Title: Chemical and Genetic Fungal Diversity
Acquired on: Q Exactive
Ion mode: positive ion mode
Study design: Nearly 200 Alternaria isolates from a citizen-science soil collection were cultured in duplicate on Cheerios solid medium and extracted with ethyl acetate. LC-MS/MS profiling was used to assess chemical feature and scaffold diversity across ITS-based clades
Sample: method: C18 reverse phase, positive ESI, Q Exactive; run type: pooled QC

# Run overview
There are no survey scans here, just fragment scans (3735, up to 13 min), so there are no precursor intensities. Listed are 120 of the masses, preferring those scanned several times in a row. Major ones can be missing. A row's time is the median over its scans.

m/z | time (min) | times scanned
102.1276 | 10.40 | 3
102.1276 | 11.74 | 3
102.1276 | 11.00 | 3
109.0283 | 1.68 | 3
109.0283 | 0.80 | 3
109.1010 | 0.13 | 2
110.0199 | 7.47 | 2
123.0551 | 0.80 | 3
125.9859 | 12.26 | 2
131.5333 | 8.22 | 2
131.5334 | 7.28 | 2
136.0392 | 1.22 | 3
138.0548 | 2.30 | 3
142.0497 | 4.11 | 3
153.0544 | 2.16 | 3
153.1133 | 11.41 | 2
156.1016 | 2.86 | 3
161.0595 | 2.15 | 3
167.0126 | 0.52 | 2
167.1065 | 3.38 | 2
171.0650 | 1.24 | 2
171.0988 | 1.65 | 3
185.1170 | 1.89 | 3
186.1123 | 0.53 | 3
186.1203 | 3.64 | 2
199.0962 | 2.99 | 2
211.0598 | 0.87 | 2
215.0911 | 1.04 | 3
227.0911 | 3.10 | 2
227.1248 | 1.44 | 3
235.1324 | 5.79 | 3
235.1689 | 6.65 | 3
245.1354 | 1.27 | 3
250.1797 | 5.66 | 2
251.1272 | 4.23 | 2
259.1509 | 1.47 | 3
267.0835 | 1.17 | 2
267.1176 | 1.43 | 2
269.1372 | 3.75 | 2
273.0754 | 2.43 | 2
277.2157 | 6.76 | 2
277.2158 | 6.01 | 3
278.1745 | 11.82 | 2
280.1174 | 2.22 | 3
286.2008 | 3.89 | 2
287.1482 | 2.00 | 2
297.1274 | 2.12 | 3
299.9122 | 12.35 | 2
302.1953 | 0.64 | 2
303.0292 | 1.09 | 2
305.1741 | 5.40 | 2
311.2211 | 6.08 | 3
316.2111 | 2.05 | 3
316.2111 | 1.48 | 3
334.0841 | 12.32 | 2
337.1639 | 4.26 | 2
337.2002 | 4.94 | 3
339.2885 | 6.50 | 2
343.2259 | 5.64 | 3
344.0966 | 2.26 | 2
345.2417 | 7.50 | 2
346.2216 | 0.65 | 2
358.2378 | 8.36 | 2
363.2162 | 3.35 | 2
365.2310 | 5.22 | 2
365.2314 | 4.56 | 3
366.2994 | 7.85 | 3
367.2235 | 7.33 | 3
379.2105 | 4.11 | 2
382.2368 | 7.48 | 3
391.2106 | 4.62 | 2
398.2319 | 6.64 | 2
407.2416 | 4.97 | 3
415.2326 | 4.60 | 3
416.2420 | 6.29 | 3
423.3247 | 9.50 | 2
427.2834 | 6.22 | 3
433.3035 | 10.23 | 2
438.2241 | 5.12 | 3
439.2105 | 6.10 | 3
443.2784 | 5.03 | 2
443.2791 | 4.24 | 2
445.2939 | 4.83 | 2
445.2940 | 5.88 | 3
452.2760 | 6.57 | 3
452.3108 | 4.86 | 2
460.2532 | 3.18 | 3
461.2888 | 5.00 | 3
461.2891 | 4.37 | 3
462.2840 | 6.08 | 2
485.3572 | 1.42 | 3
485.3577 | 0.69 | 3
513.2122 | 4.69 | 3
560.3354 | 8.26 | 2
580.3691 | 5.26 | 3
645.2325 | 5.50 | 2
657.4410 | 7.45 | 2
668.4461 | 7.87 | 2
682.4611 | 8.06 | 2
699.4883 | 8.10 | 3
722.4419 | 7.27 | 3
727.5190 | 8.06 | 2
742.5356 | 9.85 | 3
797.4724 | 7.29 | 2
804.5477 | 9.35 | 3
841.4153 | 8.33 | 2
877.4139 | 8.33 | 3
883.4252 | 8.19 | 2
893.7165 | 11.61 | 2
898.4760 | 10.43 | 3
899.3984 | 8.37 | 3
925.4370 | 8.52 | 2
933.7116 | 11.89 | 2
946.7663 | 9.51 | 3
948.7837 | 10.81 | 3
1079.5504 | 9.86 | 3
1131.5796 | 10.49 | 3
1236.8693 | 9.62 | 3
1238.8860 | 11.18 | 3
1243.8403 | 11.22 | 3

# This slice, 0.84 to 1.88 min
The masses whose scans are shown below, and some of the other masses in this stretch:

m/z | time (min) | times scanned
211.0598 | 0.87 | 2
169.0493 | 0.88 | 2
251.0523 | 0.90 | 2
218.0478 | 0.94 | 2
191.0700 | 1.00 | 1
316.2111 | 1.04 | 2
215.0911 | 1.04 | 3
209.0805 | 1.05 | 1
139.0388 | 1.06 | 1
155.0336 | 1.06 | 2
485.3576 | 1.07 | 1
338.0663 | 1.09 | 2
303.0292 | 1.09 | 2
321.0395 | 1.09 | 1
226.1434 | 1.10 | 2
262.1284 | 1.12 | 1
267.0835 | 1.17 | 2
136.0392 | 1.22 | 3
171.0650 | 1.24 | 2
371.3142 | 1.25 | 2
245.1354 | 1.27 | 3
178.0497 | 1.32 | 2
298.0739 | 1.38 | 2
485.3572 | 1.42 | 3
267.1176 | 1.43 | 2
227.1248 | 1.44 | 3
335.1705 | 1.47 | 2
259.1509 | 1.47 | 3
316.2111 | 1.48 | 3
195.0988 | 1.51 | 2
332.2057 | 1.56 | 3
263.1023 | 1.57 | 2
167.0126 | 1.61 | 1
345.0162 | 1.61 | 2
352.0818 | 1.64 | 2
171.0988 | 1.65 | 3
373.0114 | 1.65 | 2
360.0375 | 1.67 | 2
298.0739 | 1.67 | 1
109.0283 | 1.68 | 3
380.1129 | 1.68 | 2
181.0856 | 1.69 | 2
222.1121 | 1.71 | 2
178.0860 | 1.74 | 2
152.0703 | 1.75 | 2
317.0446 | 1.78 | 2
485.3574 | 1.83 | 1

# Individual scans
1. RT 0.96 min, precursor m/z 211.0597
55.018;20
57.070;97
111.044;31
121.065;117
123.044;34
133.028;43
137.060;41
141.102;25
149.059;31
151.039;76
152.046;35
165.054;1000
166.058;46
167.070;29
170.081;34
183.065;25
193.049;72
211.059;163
C10H11O5+; most likely C10H10O5 as [M+H]+. No structure assigned. Confidence 0.88.
Peaks:
121.065 C8H9O+ (loss of C2H2O4)
133.028 C8H5O2+ (loss of C2H6O3)
137.060 C8H9O2+ (loss of C2H2O3)
151.039 C8H7O3+ (loss of C2H4O2)
165.054 C9H9O3+ (loss of CH2O2)
193.049 C10H9O4+ (loss of H2O)
211.059 precursor

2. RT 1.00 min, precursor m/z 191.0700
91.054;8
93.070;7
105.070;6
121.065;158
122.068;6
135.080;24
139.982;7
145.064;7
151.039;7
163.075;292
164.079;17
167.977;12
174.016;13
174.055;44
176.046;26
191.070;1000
Composition C11H11O3+; not identified further. Confidence 1.00.
Peaks:
121.065 C8H9O+ (loss of C3H2O2)
135.080 C9H11O+ (loss of C2O2)
163.075 C10H11O2+ (loss of CO)
191.070 precursor

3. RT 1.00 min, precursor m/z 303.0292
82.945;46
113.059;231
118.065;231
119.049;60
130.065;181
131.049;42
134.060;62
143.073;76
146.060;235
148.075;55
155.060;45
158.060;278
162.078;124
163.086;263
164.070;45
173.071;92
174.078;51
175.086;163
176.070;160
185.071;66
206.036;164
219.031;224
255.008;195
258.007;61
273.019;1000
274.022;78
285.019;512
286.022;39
C12H13Cl2N2O3+; most likely C12H12Cl2N2O3 as [M+H]+. No structure assigned. Confidence 0.92.
Peaks:
82.945 CHCl2+
113.059 C6H9O2+
118.065 C8H8N+
119.049 C8H7O+
130.065 C9H8N+
131.049 C9H7O+
134.060 C8H8NO+
146.060 C9H8NO+
148.075 C9H10NO+
155.060 C10H7N2+
158.060 C10H8NO+
162.078 C9H10N2O+•
163.086 C9H11N2O+
164.070 C9H10NO2+
173.071 C10H9N2O+
175.086 C10H11N2O+
176.070 C10H10NO2+
185.071 C11H9N2O+
206.036 C11H9ClNO+ (loss of CH4ClNO2)
219.031 C11H8ClN2O+
255.008 C11H9Cl2N2O+ (loss of CH4O2)
258.007 C11H10Cl2NO2+ (loss of CH3NO)
273.019 C11H11Cl2N2O2+ (loss of CH2O)
285.019 C12H11Cl2N2O2+ (loss of H2O)

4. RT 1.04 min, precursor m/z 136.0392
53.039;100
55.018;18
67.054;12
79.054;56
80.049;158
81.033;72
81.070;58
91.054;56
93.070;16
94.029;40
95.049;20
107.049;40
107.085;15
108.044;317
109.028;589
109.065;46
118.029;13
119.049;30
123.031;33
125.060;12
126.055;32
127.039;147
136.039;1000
Composition C7H6NO2+; not identified further. May be an in-source fragment. Confidence 0.98.
Peaks:
53.039 C4H5+ (loss of C3HNO2)
80.049 C5H6N+ (loss of C2O2)
81.033 C5H5O+ (loss of C2HNO)
94.029 C5H4NO+ (loss of C2H2O)
108.044 C6H6NO+ (loss of CO)
109.028 C6H5O2+ (loss of HCN)
136.039 precursor

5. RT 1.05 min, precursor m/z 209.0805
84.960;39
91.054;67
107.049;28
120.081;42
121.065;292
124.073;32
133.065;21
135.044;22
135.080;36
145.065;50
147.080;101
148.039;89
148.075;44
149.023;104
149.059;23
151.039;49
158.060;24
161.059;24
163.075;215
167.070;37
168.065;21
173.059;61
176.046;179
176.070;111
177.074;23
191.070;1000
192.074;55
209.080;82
C11H13O4+; most likely C11H12O4 as [M+H]+. No structure assigned. Confidence 0.96.
Peaks:
91.054 C7H7+
121.065 C8H9O+ (loss of C3H4O3)
145.065 C10H9O+ (loss of CH2O2 + H2O)
147.080 C10H11O+ (loss of CH2O3)
149.023 C8H5O3+ (loss of C3H8O)
151.039 C8H7O3+ (loss of C3H6O)
163.075 C10H11O2+ (loss of CH2O2)
173.059 C11H9O2+ (loss of 2 H2O)
176.046 C10H8O3+•
191.070 C11H11O3+ (loss of H2O)
209.080 precursor

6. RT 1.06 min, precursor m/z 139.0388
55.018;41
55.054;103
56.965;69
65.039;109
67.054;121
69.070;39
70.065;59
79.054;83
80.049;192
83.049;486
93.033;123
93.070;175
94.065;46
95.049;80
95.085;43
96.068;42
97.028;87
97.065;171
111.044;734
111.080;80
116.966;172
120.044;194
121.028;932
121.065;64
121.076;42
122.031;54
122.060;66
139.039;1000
Composition C7H7O3+; not identified further. Confidence 0.99.
Peaks:
55.018 C3H3O+ (loss of C4H4O2)
55.054 C4H7+ (loss of C3O3)
65.039 C5H5+ (loss of C2H2O3)
67.054 C5H7+ (loss of C2O3)
83.049 C5H7O+ (loss of C2O2)
93.033 C6H5O+ (loss of CH2O2)
95.049 C6H7O+ (loss of CO2)
97.028 C5H5O2+ (loss of C2H2O)
111.044 C6H7O2+ (loss of CO)
121.028 C7H5O2+ (loss of H2O)
139.039 precursor

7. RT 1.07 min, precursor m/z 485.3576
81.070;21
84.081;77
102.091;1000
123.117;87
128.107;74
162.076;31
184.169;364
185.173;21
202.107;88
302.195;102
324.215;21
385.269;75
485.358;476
C26H49N2O6+; most likely C26H48N2O6 as [M+H]+. No structure assigned. Confidence 0.98.
Chance of each structure for C26H48N2O6 [M+H]+:
CC1(C)CC(OC(=O)CCC(=O)OC2CC(C)(C)N(CCO)C(C)(C)C2)CC(C)(C)N1CCO, p=0.49
CCON1C(C)(C)CC(OC(=O)CCC(=O)OC2CC(C)(C)N(OCC)C(C)(C)C2)CC1(C)C, p=0.05
other, p=0.46
Peaks:
84.081 C5H10N+
102.091 C5H12NO+
123.117 C9H15+
128.107 C7H14NO+
184.169 C11H22NO+
202.107 C9H16NO4+
302.195 C15H28NO5+
385.269 C20H37N2O5+
485.358 precursor

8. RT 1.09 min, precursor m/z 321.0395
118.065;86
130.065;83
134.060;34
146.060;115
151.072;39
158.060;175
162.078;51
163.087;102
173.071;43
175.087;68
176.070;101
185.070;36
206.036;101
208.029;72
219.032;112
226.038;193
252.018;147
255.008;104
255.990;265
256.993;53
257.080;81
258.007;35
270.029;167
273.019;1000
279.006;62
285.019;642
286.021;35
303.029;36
[M+H]+ of C12H14Cl2N2O4; a weak lead is NC(=O)c1ccc(C(O)C(CO)NC(=O)C(Cl)Cl)cc1 or something close to it. Confidence 0.51.
Chance of each structure for C12H14Cl2N2O4 [M+H]+:
NC(=O)c1ccc(C(O)C(CO)NC(=O)C(Cl)Cl)cc1, p=0.36
O=CNc1ccc(C(O)C(CO)NC(=O)C(Cl)Cl)cc1 (in silico), p=0.03
other, p=0.61
Peaks:
118.065 C8H8N+
130.065 C9H8N+
146.060 C9H8NO+
158.060 C10H8NO+
163.087 C9H11N2O+
173.071 C10H9N2O+
175.087 C10H11N2O+
176.070 C10H10NO2+
206.036 C11H9ClNO+
208.029 C8H12Cl2NO+
219.032 C11H8ClN2O+
252.018 C9H12Cl2NO3+ (loss of C3H3NO)
255.008 C11H9Cl2N2O+
273.019 C11H11Cl2N2O2+ (loss of CH4O2)
285.019 C12H11Cl2N2O2+ (loss of 2 H2O)

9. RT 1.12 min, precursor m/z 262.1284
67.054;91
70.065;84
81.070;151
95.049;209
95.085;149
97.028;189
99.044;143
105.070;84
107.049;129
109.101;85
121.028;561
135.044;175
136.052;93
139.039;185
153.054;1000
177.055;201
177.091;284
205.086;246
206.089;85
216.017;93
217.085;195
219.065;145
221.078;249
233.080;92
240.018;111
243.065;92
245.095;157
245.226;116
C11H20NO6+; most likely C11H16O6 as [M+NH4]+. No structure assigned. Confidence 0.96.
Peaks:
67.054 C5H7+
81.070 C6H9+
95.049 C6H7O+
95.085 C7H11+
97.028 C5H5O2+
99.044 C5H7O2+
105.070 C8H9+
107.049 C7H7O+
109.101 C8H13+
121.028 C7H5O2+
135.044 C8H7O2+
139.039 C7H7O3+
153.054 C8H9O3+
177.055 C10H9O3+

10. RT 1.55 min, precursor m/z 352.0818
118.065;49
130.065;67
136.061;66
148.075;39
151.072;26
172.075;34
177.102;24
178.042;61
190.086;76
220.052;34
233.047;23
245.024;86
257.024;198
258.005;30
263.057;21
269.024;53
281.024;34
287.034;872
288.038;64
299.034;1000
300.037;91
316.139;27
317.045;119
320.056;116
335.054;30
Tentatively CC(=O)Nc1ccc(C(O)C(CO)NC(=O)C(Cl)Cl)cc1 (C13H16Cl2N2O4, [M+NH4]+). Confidence 0.67. Likely class: Benzene and substituted derivatives.
Chance of each structure for C13H16Cl2N2O4 [M+NH4]+:
CC(=O)Nc1ccc(C(O)C(CO)NC(=O)C(Cl)Cl)cc1, p=0.67
CC(=O)Nc1cccc(C(O)C(CO)NC(=O)C(Cl)Cl)c1 (in silico), p=0.03
other, p=0.30
Peaks:
118.065 C8H8N+
130.065 C9H8N+
136.061 C4H10NO4+
178.042 C10H9ClN+
190.086 C11H12NO2+
245.024 C10H11Cl2N2O+
257.024 C11H11Cl2N2O+
269.024 C12H11Cl2N2O+
287.034 C12H13Cl2N2O2+
299.034 C13H13Cl2N2O2+ (loss of 2 H2O + NH3)
317.045 C13H15Cl2N2O3+ (loss of H2O + NH3)
320.056 C12H16Cl2N3O3+ (loss of CH4O)

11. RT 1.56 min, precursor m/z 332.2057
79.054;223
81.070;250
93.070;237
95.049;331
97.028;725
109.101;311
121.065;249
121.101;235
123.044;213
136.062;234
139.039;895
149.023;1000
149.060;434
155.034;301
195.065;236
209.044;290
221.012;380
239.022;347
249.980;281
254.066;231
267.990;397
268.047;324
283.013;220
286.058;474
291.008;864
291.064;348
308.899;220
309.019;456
C16H30NO6+; most likely C16H26O6 as [M+NH4]+. No structure assigned. This scan alone may not settle the call. Confidence 0.72.
Peaks:
79.054 C6H7+
81.070 C6H9+
93.070 C7H9+
95.049 C6H7O+
97.028 C5H5O2+
109.101 C8H13+
121.065 C8H9O+
121.101 C9H13+
123.044 C7H7O2+
139.039 C7H7O3+
149.023 C8H5O3+
149.060 C9H9O2+
155.034 C7H7O4+

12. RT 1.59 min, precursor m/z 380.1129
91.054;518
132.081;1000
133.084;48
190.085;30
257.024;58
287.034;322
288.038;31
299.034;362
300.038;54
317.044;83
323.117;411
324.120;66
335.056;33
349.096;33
Formula candidates: C16H23NNaO6S+, score 0.12. Fragments with one fitting formula: 132.081 C9H10N+, 91.054 C7H7+. Possible markers: 91.054 (benzyl or tropylium).

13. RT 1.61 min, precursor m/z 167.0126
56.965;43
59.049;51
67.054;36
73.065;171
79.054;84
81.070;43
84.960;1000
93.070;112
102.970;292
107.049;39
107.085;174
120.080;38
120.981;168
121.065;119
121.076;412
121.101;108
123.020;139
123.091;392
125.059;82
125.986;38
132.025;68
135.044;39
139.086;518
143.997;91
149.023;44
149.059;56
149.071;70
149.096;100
Likely inorganic or metal-containing ion. This scan alone may not settle the call. Confidence 0.78.

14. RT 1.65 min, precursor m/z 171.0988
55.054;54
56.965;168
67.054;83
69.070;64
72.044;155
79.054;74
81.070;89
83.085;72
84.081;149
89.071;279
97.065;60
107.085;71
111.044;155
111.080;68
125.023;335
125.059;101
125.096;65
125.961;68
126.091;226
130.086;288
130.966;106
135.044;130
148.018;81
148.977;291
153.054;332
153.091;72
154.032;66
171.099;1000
Fragments with one fitting formula: 130.086 C6H12NO2+, 126.091 C7H12NO+, 125.059 C7H9O2+, 111.044 C6H7O2+, 97.065 C6H9O+.

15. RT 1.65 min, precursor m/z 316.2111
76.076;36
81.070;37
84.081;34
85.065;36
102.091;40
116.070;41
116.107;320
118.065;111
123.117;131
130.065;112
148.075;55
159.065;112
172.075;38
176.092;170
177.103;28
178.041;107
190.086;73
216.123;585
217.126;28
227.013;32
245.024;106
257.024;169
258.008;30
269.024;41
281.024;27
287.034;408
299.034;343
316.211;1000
[M+H]+ of C16H29NO5; a weak lead is COC(=O)CCC(=O)OCCN1C(C)(C)CC(O)CC1(C)C or something close to it. Confidence 0.50.
Chance of each structure for C16H29NO5 [M+H]+:
COC(=O)CCC(=O)OCCN1C(C)(C)CC(O)CC1(C)C, p=0.28
C=C(CC(=O)OC)OOCCN1C(C)(C)CC(O)CC1(C)C, p=0.12
COC(=O)CCC(=O)OCCN1C(C)(C)CCC(O)C1(C)C, p=0.05
other, p=0.55
Peaks:
76.076 C3H10NO+
81.070 C6H9+
84.081 C5H10N+
85.065 C5H9O+
102.091 C5H12NO+
116.070 C5H10NO2+
116.107 C6H14NO+
118.065 C8H8N+
123.117 C9H15+
130.065 C9H8N+
148.075 C9H10NO+
159.065 C7H11O4+
172.075 C11H10NO+
176.092 C7H14NO4+
216.123 C10H18NO4+
316.211 precursor

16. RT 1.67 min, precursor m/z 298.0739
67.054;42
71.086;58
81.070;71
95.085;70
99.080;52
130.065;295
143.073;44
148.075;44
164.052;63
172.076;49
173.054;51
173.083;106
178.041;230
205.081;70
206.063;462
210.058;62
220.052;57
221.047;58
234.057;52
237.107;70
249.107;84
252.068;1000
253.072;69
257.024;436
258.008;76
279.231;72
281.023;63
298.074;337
C13H16NO5S+; most likely C13H15NO5S as [M+H]+. No structure assigned. Confidence 0.74.
Peaks:
67.054 C5H7+
71.086 C5H11+
81.070 C6H9+
95.085 C7H11+
99.080 C6H11O+
130.065 C9H8N+
148.075 C9H10NO+
164.052 C9H10NS+
172.076 C11H10NO+
173.083 C11H11NO+•
206.063 C11H12NOS+ (loss of C2H4O4)
210.058 C10H12NO2S+ (loss of C3H4O3)
221.047 C8H13O5S+ (loss of C5H3N)
234.057 C12H12NO2S+ (loss of CH2O2 + H2O)
252.068 C12H14NO3S+ (loss of CH2O2)
298.074 precursor

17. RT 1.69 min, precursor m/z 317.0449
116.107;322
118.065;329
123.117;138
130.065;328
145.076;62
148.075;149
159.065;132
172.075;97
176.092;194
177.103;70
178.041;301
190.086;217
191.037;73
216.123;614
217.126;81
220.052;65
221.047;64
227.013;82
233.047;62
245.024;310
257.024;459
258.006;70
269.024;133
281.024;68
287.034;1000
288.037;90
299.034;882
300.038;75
C13H15Cl2N2O3+; most likely C13H14Cl2N2O3 as [M+H]+. No structure assigned. Confidence 0.86.
Peaks:
118.065 C8H8N+
123.117 C9H15+
130.065 C9H8N+
145.076 C9H9N2+
148.075 C9H10NO+
172.075 C11H10NO+
177.103 C10H13N2O+
178.041 C10H9ClN+
190.086 C11H12NO2+
191.037 C10H8ClN2+
220.052 C12H11ClNO+ (loss of CH4ClNO2)
221.047 C11H10ClN2O+ (loss of C2H5ClO2)
227.013 C10H9Cl2N2+ (loss of C3H6O3)
233.047 C12H10ClN2O+
245.024 C10H11Cl2N2O+ (loss of C3H4O2)
257.024 C11H11Cl2N2O+ (loss of C2H4O2)
269.024 C12H11Cl2N2O+ (loss of CH4O2)
281.024 C13H11Cl2N2O+ (loss of 2 H2O)
287.034 C12H13Cl2N2O2+ (loss of CH2O)
299.034 C13H13Cl2N2O2+ (loss of H2O)

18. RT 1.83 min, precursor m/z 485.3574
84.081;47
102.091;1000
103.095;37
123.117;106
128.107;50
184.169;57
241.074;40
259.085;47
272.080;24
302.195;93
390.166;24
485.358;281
[M+H]+ of C26H48N2O6, probably CC1(C)CC(OC(=O)CCC(=O)OC2CC(C)(C)N(CCO)C(C)(C)C2)CC(C)(C)N1CCO. Confidence 0.72.
Chance of each structure for C26H48N2O6 [M+H]+:
CC1(C)CC(OC(=O)CCC(=O)OC2CC(C)(C)N(CCO)C(C)(C)C2)CC(C)(C)N1CCO, p=0.72
CCON1C(C)(C)CC(OC(=O)CCC(=O)OC2CC(C)(C)N(OCC)C(C)(C)C2)CC1(C)C, p=0.04
other, p=0.24
Peaks:
84.081 C5H10N+ tetrahydropyridinium (piperidine type)
102.091 C5H12NO+
123.117 C9H15+
128.107 C7H14NO+
184.169 C11H22NO+ (*C1CC(C)(C)N(CCO)C(C)(C)C1)
302.195 C15H28NO5+ (*OC(=O)CCC(=O)OC1CC(C)(C)N(CCO)C(C)(C)C1)
485.358 precursor

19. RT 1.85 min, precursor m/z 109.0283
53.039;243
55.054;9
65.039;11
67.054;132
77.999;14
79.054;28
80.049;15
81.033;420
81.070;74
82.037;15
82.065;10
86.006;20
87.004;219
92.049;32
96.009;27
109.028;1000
[M+H-H2O]+ of C6H6O3; a weak lead is 5-Hydroxymethyl-2-furancarboxaldehyde, O=Cc1ccc(CO)o1 or something close to it. Confidence 0.55.
Chance of each structure:
5-Hydroxymethyl-2-furancarboxaldehyde, O=Cc1ccc(CO)o1 as [M+H-H2O]+, p=0.27
1,4-benzoquinone, O=C1C=CC(=O)C=C1 as [M+H]+, p=0.04
other, p=0.69
Peaks:
53.039 C4H5+ (loss of C2O2)
81.033 C5H5O+ (loss of CO)
109.028 precursor

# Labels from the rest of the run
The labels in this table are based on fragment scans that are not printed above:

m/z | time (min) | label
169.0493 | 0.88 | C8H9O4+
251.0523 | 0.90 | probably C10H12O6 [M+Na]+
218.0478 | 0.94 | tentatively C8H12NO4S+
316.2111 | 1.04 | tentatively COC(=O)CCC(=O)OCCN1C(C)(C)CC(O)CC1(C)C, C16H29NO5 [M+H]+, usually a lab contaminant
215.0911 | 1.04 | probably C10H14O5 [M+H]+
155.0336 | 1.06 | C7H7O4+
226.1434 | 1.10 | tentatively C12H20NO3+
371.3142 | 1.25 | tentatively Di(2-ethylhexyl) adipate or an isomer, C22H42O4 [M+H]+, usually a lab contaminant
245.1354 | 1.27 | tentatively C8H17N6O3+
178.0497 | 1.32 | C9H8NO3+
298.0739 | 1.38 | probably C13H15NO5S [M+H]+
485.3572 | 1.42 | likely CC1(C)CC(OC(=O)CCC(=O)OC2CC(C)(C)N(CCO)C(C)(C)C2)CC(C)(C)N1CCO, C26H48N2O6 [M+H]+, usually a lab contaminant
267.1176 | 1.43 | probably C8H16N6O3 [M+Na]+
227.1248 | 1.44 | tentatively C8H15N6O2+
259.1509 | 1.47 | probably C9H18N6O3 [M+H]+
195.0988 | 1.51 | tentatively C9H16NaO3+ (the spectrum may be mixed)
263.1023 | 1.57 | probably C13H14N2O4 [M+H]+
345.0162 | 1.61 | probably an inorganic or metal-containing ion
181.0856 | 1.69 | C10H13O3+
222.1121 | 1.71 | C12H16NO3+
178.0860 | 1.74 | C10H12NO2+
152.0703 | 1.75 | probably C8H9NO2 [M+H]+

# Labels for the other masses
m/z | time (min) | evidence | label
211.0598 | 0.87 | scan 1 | probably C10H10O5 [M+H]+
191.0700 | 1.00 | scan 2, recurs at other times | C11H11O3+ (perhaps background, or a peak's tail)
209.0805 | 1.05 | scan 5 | probably C11H12O4 [M+H]+
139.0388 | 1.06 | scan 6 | C7H7O3+
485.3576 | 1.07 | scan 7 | probably C26H48N2O6 [M+H]+
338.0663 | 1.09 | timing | probably [M+NH4]+ of the molecule that gives 321.0395 (tentatively NC(=O)c1ccc(C(O)C(CO)NC(=O)C(Cl)Cl)cc1 or an isomer)
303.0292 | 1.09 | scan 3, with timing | probably [M+H-H2O]+ of the molecule that gives 321.0395 (tentatively NC(=O)c1ccc(C(O)C(CO)NC(=O)C(Cl)Cl)cc1 or an isomer)
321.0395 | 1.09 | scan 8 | tentatively NC(=O)c1ccc(C(O)C(CO)NC(=O)C(Cl)Cl)cc1 or an isomer, C12H14Cl2N2O4 [M+H]+
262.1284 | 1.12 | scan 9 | probably C11H16O6 [M+NH4]+
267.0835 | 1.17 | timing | probably [M+Na]+ of the molecule that gives 262.1284 (C11H16O6)
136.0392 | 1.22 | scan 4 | C7H6NO2+
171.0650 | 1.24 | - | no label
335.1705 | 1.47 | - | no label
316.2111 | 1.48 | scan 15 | tentatively COC(=O)CCC(=O)OCCN1C(C)(C)CC(O)CC1(C)C or an isomer, C16H29NO5 [M+H]+, usually a lab contaminant
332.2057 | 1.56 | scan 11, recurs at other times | probably C16H26O6 [M+NH4]+ (perhaps background, or a peak's tail)
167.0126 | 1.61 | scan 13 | probably an inorganic or metal-containing ion
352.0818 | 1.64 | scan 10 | tentatively CC(=O)Nc1ccc(C(O)C(CO)NC(=O)C(Cl)Cl)cc1, C13H16Cl2N2O4 [M+NH4]+
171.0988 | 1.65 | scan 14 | no label
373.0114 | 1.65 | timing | probably [M+K]+ of the molecule that gives 352.0818 (tentatively CC(=O)Nc1ccc(C(O)C(CO)NC(=O)C(Cl)Cl)cc1)
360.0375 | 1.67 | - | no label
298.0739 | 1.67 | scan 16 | probably C13H15NO5S [M+H]+
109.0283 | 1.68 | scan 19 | tentatively 5-Hydroxymethyl-2-furancarboxaldehyde or an isomer, C6H6O3 [M+H-H2O]+
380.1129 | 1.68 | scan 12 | no label
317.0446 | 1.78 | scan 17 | probably C13H14Cl2N2O3 [M+H]+
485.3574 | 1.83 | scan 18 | likely CC1(C)CC(OC(=O)CCC(=O)OC2CC(C)(C)N(CCO)C(C)(C)C2)CC(C)(C)N1CCO, C26H48N2O6 [M+H]+, usually a lab contaminant

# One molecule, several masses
- At 1.09 min, 3 masses probably come from one molecule, tentatively NC(=O)c1ccc(C(O)C(CO)NC(=O)C(Cl)Cl)cc1 or an isomer (C12H14Cl2N2O4): 321.0395 [M+H]+, 338.0663 [M+NH4]+ and 303.0292 [M+H-H2O]+.
- At 1.12 min, 2 masses probably come from one molecule, C11H16O6: 262.1284 [M+NH4]+ and 267.0835 [M+Na]+.
- At 1.64 min, 2 masses probably come from one molecule, tentatively CC(=O)Nc1ccc(C(O)C(CO)NC(=O)C(Cl)Cl)cc1 (C13H16Cl2N2O4): 352.0818 [M+NH4]+ and 373.0114 [M+K]+.